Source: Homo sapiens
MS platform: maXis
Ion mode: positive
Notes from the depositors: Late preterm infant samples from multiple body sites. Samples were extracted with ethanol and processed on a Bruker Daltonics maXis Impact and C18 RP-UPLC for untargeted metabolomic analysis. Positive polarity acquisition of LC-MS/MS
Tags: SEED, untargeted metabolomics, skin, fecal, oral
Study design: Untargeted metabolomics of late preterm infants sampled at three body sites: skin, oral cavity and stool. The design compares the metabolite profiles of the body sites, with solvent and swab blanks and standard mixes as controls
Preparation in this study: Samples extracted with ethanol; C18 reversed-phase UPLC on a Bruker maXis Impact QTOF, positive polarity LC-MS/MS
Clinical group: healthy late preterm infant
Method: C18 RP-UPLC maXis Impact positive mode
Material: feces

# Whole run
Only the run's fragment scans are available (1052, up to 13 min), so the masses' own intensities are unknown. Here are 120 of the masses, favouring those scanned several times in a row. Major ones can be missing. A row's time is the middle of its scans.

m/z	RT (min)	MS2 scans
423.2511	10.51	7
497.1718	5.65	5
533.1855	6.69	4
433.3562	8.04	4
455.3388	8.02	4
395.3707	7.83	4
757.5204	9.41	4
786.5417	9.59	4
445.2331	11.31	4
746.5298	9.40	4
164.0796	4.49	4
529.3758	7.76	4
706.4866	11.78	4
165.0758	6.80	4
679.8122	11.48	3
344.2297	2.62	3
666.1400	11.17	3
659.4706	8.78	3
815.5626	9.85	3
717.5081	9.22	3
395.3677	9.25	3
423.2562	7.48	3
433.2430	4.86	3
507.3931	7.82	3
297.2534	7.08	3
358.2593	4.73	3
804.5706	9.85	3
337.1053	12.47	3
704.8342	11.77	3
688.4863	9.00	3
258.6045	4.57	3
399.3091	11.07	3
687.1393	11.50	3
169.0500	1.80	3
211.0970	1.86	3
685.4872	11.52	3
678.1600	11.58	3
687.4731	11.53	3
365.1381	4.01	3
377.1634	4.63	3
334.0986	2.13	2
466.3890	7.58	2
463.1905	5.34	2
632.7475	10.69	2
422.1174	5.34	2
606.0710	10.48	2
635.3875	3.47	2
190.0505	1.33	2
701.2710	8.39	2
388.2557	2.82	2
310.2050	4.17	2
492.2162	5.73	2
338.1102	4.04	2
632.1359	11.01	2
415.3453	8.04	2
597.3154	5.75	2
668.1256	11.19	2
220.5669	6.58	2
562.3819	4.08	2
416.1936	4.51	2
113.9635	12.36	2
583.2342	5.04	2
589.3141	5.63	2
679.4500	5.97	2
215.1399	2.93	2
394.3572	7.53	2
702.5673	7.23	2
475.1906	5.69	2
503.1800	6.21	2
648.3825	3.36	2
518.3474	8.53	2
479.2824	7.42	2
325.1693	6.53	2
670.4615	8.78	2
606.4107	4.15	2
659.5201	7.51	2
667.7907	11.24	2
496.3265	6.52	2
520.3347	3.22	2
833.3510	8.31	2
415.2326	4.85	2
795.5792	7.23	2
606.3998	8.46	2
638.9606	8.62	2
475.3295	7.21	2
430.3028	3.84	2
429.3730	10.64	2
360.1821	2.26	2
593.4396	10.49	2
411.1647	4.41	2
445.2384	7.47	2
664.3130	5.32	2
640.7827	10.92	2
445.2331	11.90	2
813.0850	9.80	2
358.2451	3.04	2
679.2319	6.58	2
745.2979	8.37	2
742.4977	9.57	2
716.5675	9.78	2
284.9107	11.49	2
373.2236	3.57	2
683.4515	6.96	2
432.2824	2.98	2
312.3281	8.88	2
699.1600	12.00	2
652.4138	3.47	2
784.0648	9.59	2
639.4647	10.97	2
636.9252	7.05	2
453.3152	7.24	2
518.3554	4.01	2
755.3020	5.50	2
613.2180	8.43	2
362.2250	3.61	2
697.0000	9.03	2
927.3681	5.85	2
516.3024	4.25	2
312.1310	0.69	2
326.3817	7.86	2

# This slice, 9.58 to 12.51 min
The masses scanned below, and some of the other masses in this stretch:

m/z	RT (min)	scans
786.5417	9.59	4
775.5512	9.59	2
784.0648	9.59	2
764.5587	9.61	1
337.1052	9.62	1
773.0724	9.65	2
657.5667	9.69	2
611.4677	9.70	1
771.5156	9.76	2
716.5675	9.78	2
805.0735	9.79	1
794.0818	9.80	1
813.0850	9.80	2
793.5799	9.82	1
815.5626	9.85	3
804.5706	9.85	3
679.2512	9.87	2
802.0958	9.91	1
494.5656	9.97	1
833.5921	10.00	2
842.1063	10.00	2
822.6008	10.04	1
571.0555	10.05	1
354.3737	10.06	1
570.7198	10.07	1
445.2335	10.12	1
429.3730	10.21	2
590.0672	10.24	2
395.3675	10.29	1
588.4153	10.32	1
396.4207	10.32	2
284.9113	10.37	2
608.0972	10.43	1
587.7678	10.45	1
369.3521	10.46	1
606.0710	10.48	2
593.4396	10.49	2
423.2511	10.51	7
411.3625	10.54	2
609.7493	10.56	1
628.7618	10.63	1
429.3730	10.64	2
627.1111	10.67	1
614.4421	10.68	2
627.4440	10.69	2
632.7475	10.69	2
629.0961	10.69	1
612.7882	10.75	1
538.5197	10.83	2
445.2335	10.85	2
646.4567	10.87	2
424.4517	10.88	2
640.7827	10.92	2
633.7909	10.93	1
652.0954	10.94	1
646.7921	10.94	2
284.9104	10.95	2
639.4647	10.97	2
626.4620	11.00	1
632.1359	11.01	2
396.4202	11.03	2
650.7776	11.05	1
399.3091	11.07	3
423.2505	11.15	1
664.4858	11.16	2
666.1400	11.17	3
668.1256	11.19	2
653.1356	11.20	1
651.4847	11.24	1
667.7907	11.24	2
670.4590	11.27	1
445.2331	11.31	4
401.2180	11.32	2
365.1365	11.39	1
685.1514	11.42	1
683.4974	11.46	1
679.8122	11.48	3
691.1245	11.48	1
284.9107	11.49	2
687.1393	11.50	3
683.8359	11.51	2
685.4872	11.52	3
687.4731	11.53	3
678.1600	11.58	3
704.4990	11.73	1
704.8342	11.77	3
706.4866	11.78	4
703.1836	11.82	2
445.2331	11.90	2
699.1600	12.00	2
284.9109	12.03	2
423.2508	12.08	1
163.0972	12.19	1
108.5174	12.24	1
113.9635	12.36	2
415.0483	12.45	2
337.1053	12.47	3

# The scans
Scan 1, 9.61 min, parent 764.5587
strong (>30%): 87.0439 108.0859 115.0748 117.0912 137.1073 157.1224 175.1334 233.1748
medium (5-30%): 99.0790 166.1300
Ion formula probably C44H79NO7P+. This scan alone may not settle the call.
Assigned peaks: 87.0439 = C4H7O2+ | 115.0748 = C6H11O2+ | 117.0912 = C6H13O2+ | 157.1224 = C9H17O2+ | 175.1334 = C9H19O3+ | 233.1748 = C12H25O4+

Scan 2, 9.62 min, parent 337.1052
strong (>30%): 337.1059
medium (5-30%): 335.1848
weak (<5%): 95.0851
Ion formula probably C18H18NaO5+. This scan alone may not settle the call.

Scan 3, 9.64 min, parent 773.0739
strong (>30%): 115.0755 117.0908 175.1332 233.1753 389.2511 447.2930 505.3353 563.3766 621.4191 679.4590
No annotation.

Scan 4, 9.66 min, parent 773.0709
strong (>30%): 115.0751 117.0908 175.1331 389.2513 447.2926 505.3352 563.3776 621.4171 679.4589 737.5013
Unassigned.

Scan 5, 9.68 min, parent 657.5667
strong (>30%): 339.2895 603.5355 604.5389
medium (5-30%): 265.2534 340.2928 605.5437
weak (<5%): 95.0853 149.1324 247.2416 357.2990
Ion formula probably C39H77O7+.
Assigned peaks: 265.2534 = C18H33O+ | 339.2895 = C21H39O3+ | 603.5355 = C39H71O4+

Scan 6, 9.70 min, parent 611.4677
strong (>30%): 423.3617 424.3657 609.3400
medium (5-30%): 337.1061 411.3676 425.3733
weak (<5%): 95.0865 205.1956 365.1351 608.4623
Likely formula C39H62O5 ([M+H]+, ion C39H63O5+). This scan alone may not settle the call.
Assigned peaks: 95.0865 = C7H11+ | 205.1956 = C15H25+ | 423.3617 = C30H47O+

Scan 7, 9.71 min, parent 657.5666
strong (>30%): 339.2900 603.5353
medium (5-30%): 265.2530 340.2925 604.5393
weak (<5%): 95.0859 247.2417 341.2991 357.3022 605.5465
Ion formula probably C39H77O7+.
Assigned peaks: 265.2530 = C18H33O+ | 339.2900 = C21H39O3+ | 603.5353 = C39H71O4+

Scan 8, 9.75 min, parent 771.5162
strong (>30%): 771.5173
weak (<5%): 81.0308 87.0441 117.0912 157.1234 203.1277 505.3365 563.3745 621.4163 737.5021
By mass alone: 157.1234 C9H17O2+, 87.0441 C4H7O2+.

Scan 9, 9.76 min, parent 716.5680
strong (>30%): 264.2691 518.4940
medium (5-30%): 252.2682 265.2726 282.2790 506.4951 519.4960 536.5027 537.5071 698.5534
Probably HexCer 34:1;O3, C40H77NO9, as [M+H]+.
Assigned peaks: 252.2682 = C17H34N+ | 264.2691 = C18H34N+ | 282.2790 = C18H36NO+ | 506.4951 = C33H64NO2+ | 518.4940 = C34H64NO2+ | 536.5027 = C34H66NO3+ | 698.5534 = C40H76NO8+

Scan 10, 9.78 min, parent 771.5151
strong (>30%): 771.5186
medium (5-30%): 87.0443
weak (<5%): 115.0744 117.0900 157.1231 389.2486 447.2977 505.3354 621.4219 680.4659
By mass alone: 157.1231 C9H17O2+, 87.0443 C4H7O2+.

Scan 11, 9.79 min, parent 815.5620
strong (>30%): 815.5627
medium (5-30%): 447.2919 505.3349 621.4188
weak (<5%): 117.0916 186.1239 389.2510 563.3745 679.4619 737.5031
Ion formula probably C46H81NaO8P+. Another ion of the same compound would help confirm this.

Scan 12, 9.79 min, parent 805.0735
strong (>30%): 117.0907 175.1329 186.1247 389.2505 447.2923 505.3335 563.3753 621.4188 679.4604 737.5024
No confident match or formula.

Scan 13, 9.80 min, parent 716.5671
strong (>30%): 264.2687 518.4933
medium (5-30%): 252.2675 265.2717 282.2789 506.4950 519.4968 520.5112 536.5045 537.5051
Probably HexCer 34:1;O3, C40H77NO9, as [M+H]+.
Assigned peaks: 252.2675 = C17H34N+ | 264.2687 = C18H34N+ | 282.2789 = C18H36NO+ | 506.4950 = C33H64NO2+ | 518.4933 = C34H64NO2+ | 520.5112 = C34H66NO2+ | 536.5045 = C34H66NO3+

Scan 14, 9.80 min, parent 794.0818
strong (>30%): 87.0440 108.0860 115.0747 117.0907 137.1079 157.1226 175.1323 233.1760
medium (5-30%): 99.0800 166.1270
By mass alone: 137.1079 C8H13N2+, 87.0440 C4H7O2+.

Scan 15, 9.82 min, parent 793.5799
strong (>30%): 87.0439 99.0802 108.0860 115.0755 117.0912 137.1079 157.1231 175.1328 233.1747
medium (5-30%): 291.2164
By mass alone: 157.1231 C9H17O2+, 137.1079 C8H13N2+, 87.0439 C4H7O2+.

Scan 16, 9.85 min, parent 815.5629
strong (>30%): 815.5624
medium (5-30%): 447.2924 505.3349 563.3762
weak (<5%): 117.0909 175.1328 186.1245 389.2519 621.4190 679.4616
Ion formula probably C46H81NaO8P+. Another ion of the same compound would help confirm this.

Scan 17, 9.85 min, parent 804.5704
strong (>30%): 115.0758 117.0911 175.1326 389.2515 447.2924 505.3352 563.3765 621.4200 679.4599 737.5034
Not annotated.

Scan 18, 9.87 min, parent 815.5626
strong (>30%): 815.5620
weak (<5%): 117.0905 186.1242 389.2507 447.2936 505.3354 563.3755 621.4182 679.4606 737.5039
Ion formula probably C46H81NaO8P+. Another ion of the same compound would help confirm this.

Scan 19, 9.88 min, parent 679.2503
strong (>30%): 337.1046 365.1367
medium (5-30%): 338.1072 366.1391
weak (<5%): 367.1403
Ranked ion formulas (unconfirmed): C29H43O18+ 0.09.

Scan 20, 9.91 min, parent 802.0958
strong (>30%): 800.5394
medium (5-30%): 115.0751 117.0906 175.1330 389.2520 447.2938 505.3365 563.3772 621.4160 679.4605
No confident match or formula.

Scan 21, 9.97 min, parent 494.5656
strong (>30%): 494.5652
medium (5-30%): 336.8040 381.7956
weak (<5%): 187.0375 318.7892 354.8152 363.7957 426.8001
Reads as inorganic or metal-containing ion.

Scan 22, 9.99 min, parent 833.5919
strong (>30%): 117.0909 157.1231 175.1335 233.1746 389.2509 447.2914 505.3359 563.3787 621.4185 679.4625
By mass alone: 157.1231 C9H17O2+.

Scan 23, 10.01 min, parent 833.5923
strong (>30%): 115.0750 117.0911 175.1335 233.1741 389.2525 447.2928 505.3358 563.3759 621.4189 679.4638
No annotation.

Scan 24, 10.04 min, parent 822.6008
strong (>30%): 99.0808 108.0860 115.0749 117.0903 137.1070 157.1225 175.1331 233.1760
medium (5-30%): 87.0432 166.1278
By mass alone: 137.1070 C8H13N2+, 87.0432 C4H7O2+.

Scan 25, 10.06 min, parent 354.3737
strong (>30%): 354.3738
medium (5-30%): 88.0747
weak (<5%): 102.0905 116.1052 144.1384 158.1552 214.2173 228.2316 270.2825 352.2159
[M+H]+ of C23H47NO; a weak lead is N-undecyldodecanamide, CCCCCCCCCCCNC(=O)CCCCCCCCCCC or something close to it. Likely class: Fatty Acyls.
Assigned peaks: 88.0747 = C4H10NO+ | 102.0905 = C5H12NO+ | 144.1384 = C8H18NO+ | 158.1552 = C9H20NO+ | 214.2173 = C13H28NO+ | 228.2316 = C14H30NO+ | 354.3738 = C23H48NO+ precursor

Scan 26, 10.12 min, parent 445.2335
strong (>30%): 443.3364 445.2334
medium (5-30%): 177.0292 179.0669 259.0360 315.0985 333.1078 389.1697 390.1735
Ion formula probably C20H39NaO7P+.

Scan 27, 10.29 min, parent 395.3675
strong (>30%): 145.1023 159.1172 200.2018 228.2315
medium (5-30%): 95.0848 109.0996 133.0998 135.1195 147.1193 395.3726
Ion formula probably C29H47+. This scan alone may not settle the call. Much of the strong signal is not assigned to this ion.

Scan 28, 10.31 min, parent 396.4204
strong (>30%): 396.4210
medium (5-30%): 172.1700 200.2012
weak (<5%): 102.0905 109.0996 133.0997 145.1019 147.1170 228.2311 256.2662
Likely formula C26H53NO ([M+H]+, ion C26H54NO+).

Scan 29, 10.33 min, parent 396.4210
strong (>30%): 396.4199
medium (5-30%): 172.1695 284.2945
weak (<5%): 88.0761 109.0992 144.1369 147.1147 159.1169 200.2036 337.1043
Likely formula C26H53NO ([M+H]+, ion C26H54NO+).

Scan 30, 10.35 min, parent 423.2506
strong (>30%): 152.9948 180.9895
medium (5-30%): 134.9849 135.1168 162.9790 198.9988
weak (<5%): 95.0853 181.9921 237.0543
Tentatively dibutyl 2-dibutoxyphosphorylbutanedioate, CCCCOC(=O)CC(C(=O)OCCCC)P(=O)(OCCCC)OCCCC (C20H39O7P, [M+H]+).
Possible structures for C20H39O7P [M+H]+ (probability): dibutyl 2-dibutoxyphosphorylbutanedioate, CCCCOC(=O)CC(C(=O)OCCCC)P(=O)(OCCCC)OCCCC: 64% | not listed: 36%
Assigned peaks: 134.9849 = C3H4O4P+ | 135.1168 = C10H15+ | 152.9948 = C3H6O5P+ | 162.9790 = C4H4O5P+ | 180.9895 = C4H6O6P+ | 198.9988 = C4H8O7P+ | 237.0543 = C8H14O6P+

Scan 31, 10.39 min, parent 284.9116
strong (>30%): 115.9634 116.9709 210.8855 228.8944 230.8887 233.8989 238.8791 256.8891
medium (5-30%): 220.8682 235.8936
Reads as inorganic or metal-containing ion.

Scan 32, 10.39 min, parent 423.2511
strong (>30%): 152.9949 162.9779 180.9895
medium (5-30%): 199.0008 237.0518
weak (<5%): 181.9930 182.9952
Tentatively dibutyl 2-dibutoxyphosphorylbutanedioate, CCCCOC(=O)CC(C(=O)OCCCC)P(=O)(OCCCC)OCCCC (C20H39O7P, [M+H]+).
Possible structures for C20H39O7P [M+H]+ (probability): dibutyl 2-dibutoxyphosphorylbutanedioate, CCCCOC(=O)CC(C(=O)OCCCC)P(=O)(OCCCC)OCCCC: 63% | not listed: 37%
Assigned peaks: 152.9949 = C3H6O5P+ | 180.9895 = C4H6O6P+ | 199.0008 = C4H8O7P+ | 237.0518 = C8H14O6P+

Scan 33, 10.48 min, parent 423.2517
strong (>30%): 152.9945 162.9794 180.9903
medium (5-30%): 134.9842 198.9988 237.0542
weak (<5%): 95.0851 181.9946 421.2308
Tentatively dibutyl 2-dibutoxyphosphorylbutanedioate, CCCCOC(=O)CC(C(=O)OCCCC)P(=O)(OCCCC)OCCCC (C20H39O7P, [M+H]+). Likely class: Organic phosphonic acids and derivatives.
Possible structures for C20H39O7P [M+H]+ (probability): dibutyl 2-dibutoxyphosphorylbutanedioate, CCCCOC(=O)CC(C(=O)OCCCC)P(=O)(OCCCC)OCCCC: 64% | not listed: 36%
Assigned peaks: 95.0851 = C7H11+ | 134.9842 = C3H4O4P+ | 152.9945 = C3H6O5P+ | 162.9794 = C4H4O5P+ | 180.9903 = C4H6O6P+ | 198.9988 = C4H8O7P+ | 237.0542 = C8H14O6P+

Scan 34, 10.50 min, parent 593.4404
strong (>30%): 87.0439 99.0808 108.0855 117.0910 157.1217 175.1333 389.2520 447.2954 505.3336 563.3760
By mass alone: 87.0439 C4H7O2+.

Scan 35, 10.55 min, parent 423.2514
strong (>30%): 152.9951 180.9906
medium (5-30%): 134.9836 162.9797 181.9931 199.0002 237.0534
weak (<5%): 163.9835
Tentatively dibutyl 2-dibutoxyphosphorylbutanedioate, CCCCOC(=O)CC(C(=O)OCCCC)P(=O)(OCCCC)OCCCC (C20H39O7P, [M+H]+). Likely class: Organic phosphonic acids and derivatives.
Possible structures for C20H39O7P [M+H]+ (probability): dibutyl 2-dibutoxyphosphorylbutanedioate, CCCCOC(=O)CC(C(=O)OCCCC)P(=O)(OCCCC)OCCCC: 64% | not listed: 36%
Assigned peaks: 134.9836 = C3H4O4P+ | 152.9951 = C3H6O5P+ | 162.9797 = C4H4O5P+ | 180.9906 = C4H6O6P+ | 199.0002 = C4H8O7P+ | 237.0534 = C8H14O6P+

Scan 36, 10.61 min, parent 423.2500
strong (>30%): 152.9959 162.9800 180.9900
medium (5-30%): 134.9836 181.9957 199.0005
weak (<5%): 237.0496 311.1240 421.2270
Tentatively dibutyl 2-dibutoxyphosphorylbutanedioate, CCCCOC(=O)CC(C(=O)OCCCC)P(=O)(OCCCC)OCCCC (C20H39O7P, [M+H]+).
Possible structures for C20H39O7P [M+H]+ (probability): dibutyl 2-dibutoxyphosphorylbutanedioate, CCCCOC(=O)CC(C(=O)OCCCC)P(=O)(OCCCC)OCCCC: 64% | not listed: 36%
Assigned peaks: 134.9836 = C3H4O4P+ | 152.9959 = C3H6O5P+ | 162.9800 = C4H4O5P+ | 180.9900 = C4H6O6P+ | 199.0005 = C4H8O7P+

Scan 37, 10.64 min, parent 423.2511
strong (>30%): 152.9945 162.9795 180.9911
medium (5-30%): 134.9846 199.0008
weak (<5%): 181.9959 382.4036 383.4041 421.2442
Tentatively dibutyl 2-dibutoxyphosphorylbutanedioate, CCCCOC(=O)CC(C(=O)OCCCC)P(=O)(OCCCC)OCCCC (C20H39O7P, [M+H]+). Likely class: Organic phosphonic acids and derivatives.
Possible structures for C20H39O7P [M+H]+ (probability): dibutyl 2-dibutoxyphosphorylbutanedioate, CCCCOC(=O)CC(C(=O)OCCCC)P(=O)(OCCCC)OCCCC: 63% | not listed: 37%
Assigned peaks: 134.9846 = C3H4O4P+ | 152.9945 = C3H6O5P+ | 162.9795 = C4H4O5P+ | 180.9911 = C4H6O6P+ | 199.0008 = C4H8O7P+

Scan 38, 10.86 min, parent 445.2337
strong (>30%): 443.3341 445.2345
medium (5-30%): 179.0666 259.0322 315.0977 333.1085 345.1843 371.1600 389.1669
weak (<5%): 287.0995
Ion formula probably C20H39NaO7P+.

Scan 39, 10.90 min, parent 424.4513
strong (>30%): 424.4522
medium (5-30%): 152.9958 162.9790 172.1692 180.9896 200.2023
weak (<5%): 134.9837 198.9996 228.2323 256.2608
Ion formula C28H58NO+; adduct and structure open. This scan alone may not settle the call.

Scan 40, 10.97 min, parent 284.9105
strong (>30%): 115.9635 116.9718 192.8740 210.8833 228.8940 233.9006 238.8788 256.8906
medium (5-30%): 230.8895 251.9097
Reads as inorganic or metal-containing ion.

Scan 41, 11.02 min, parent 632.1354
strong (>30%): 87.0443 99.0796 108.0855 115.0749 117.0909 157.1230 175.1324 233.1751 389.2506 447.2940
By mass alone: 87.0443 C4H7O2+.

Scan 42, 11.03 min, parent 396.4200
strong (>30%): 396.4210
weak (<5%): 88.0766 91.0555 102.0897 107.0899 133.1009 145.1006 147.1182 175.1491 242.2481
Ion formula probably C26H54NO+. This scan alone may not settle the call.

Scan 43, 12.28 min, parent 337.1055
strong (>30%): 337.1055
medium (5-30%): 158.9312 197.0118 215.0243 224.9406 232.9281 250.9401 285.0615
Ion formula probably C18H18NaO5+. This scan alone may not settle the call.

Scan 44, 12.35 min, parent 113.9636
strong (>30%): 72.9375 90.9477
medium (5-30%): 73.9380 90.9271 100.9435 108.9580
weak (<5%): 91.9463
Reads as inorganic or metal-containing ion.

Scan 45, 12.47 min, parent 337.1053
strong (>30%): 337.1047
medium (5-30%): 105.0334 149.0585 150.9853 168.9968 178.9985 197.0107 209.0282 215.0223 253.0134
Ion formula probably C18H18NaO5+. This scan alone may not settle the call.

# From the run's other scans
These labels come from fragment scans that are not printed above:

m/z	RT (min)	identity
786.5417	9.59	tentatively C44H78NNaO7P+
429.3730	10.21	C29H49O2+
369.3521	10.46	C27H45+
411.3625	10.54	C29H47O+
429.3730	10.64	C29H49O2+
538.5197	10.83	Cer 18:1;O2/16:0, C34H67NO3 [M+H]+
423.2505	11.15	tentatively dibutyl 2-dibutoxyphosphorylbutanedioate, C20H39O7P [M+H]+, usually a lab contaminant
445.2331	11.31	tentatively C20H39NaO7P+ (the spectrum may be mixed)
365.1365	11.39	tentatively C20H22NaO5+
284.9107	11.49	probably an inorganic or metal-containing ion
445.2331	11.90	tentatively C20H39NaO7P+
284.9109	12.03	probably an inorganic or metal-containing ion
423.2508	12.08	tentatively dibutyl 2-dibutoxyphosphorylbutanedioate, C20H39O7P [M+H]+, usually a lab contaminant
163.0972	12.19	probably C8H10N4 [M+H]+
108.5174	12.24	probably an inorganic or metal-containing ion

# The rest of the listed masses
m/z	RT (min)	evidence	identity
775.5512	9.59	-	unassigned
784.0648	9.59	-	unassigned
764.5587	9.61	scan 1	tentatively C44H79NO7P+
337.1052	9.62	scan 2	tentatively C18H18NaO5+
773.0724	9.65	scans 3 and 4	unassigned
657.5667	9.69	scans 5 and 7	tentatively C39H77O7+
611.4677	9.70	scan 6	probably C39H62O5 [M+H]+
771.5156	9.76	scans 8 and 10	unassigned
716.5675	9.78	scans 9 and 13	likely HexCer 34:1;O3, C40H77NO9 [M+H]+
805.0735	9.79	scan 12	unassigned
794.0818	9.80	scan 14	unassigned
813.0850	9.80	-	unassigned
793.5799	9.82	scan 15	unassigned
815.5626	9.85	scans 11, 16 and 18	tentatively C46H81NaO8P+
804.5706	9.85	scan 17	unassigned
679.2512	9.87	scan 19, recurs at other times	unassigned (perhaps background, or a peak's tail)
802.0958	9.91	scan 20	unassigned
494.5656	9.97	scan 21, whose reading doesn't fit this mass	unassigned
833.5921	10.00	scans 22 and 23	unassigned
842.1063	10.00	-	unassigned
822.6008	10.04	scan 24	unassigned
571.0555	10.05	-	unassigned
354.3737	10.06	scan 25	tentatively N-undecyldodecanamide or an isomer, C23H47NO [M+H]+
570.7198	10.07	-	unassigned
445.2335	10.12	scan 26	tentatively C20H39NaO7P+
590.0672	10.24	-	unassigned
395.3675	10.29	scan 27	tentatively C29H47+ (the spectrum may be mixed)
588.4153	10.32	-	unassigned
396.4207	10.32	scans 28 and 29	probably C26H53NO [M+H]+
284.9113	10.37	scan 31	probably an inorganic or metal-containing ion
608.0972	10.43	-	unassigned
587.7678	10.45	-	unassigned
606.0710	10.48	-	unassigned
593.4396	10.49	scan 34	unassigned
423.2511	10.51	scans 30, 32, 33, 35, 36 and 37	tentatively dibutyl 2-dibutoxyphosphorylbutanedioate, C20H39O7P [M+H]+, usually a lab contaminant
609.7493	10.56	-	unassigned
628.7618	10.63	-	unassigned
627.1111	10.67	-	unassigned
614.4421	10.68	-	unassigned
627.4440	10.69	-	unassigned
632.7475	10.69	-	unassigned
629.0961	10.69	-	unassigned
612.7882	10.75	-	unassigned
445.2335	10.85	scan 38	tentatively C20H39NaO7P+
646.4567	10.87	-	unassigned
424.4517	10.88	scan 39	probably C28H58NO+
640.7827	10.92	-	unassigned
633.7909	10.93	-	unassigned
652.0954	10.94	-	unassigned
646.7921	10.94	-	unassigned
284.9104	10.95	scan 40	probably an inorganic or metal-containing ion
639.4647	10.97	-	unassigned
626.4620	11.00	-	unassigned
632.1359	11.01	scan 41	unassigned
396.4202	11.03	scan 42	tentatively C26H54NO+
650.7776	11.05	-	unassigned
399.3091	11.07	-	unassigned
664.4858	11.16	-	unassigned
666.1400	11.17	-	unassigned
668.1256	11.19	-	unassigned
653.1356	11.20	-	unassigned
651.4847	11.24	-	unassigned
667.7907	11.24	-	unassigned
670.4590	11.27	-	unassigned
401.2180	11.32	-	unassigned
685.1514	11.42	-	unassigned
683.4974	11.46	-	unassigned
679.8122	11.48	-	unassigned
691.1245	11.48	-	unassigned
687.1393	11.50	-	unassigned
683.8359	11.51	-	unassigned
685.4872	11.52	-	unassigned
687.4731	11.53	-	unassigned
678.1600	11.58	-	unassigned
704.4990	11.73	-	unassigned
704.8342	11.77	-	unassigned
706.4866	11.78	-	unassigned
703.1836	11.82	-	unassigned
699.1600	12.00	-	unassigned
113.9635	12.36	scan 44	probably an inorganic or metal-containing ion
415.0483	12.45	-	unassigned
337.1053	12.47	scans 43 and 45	tentatively C18H18NaO5+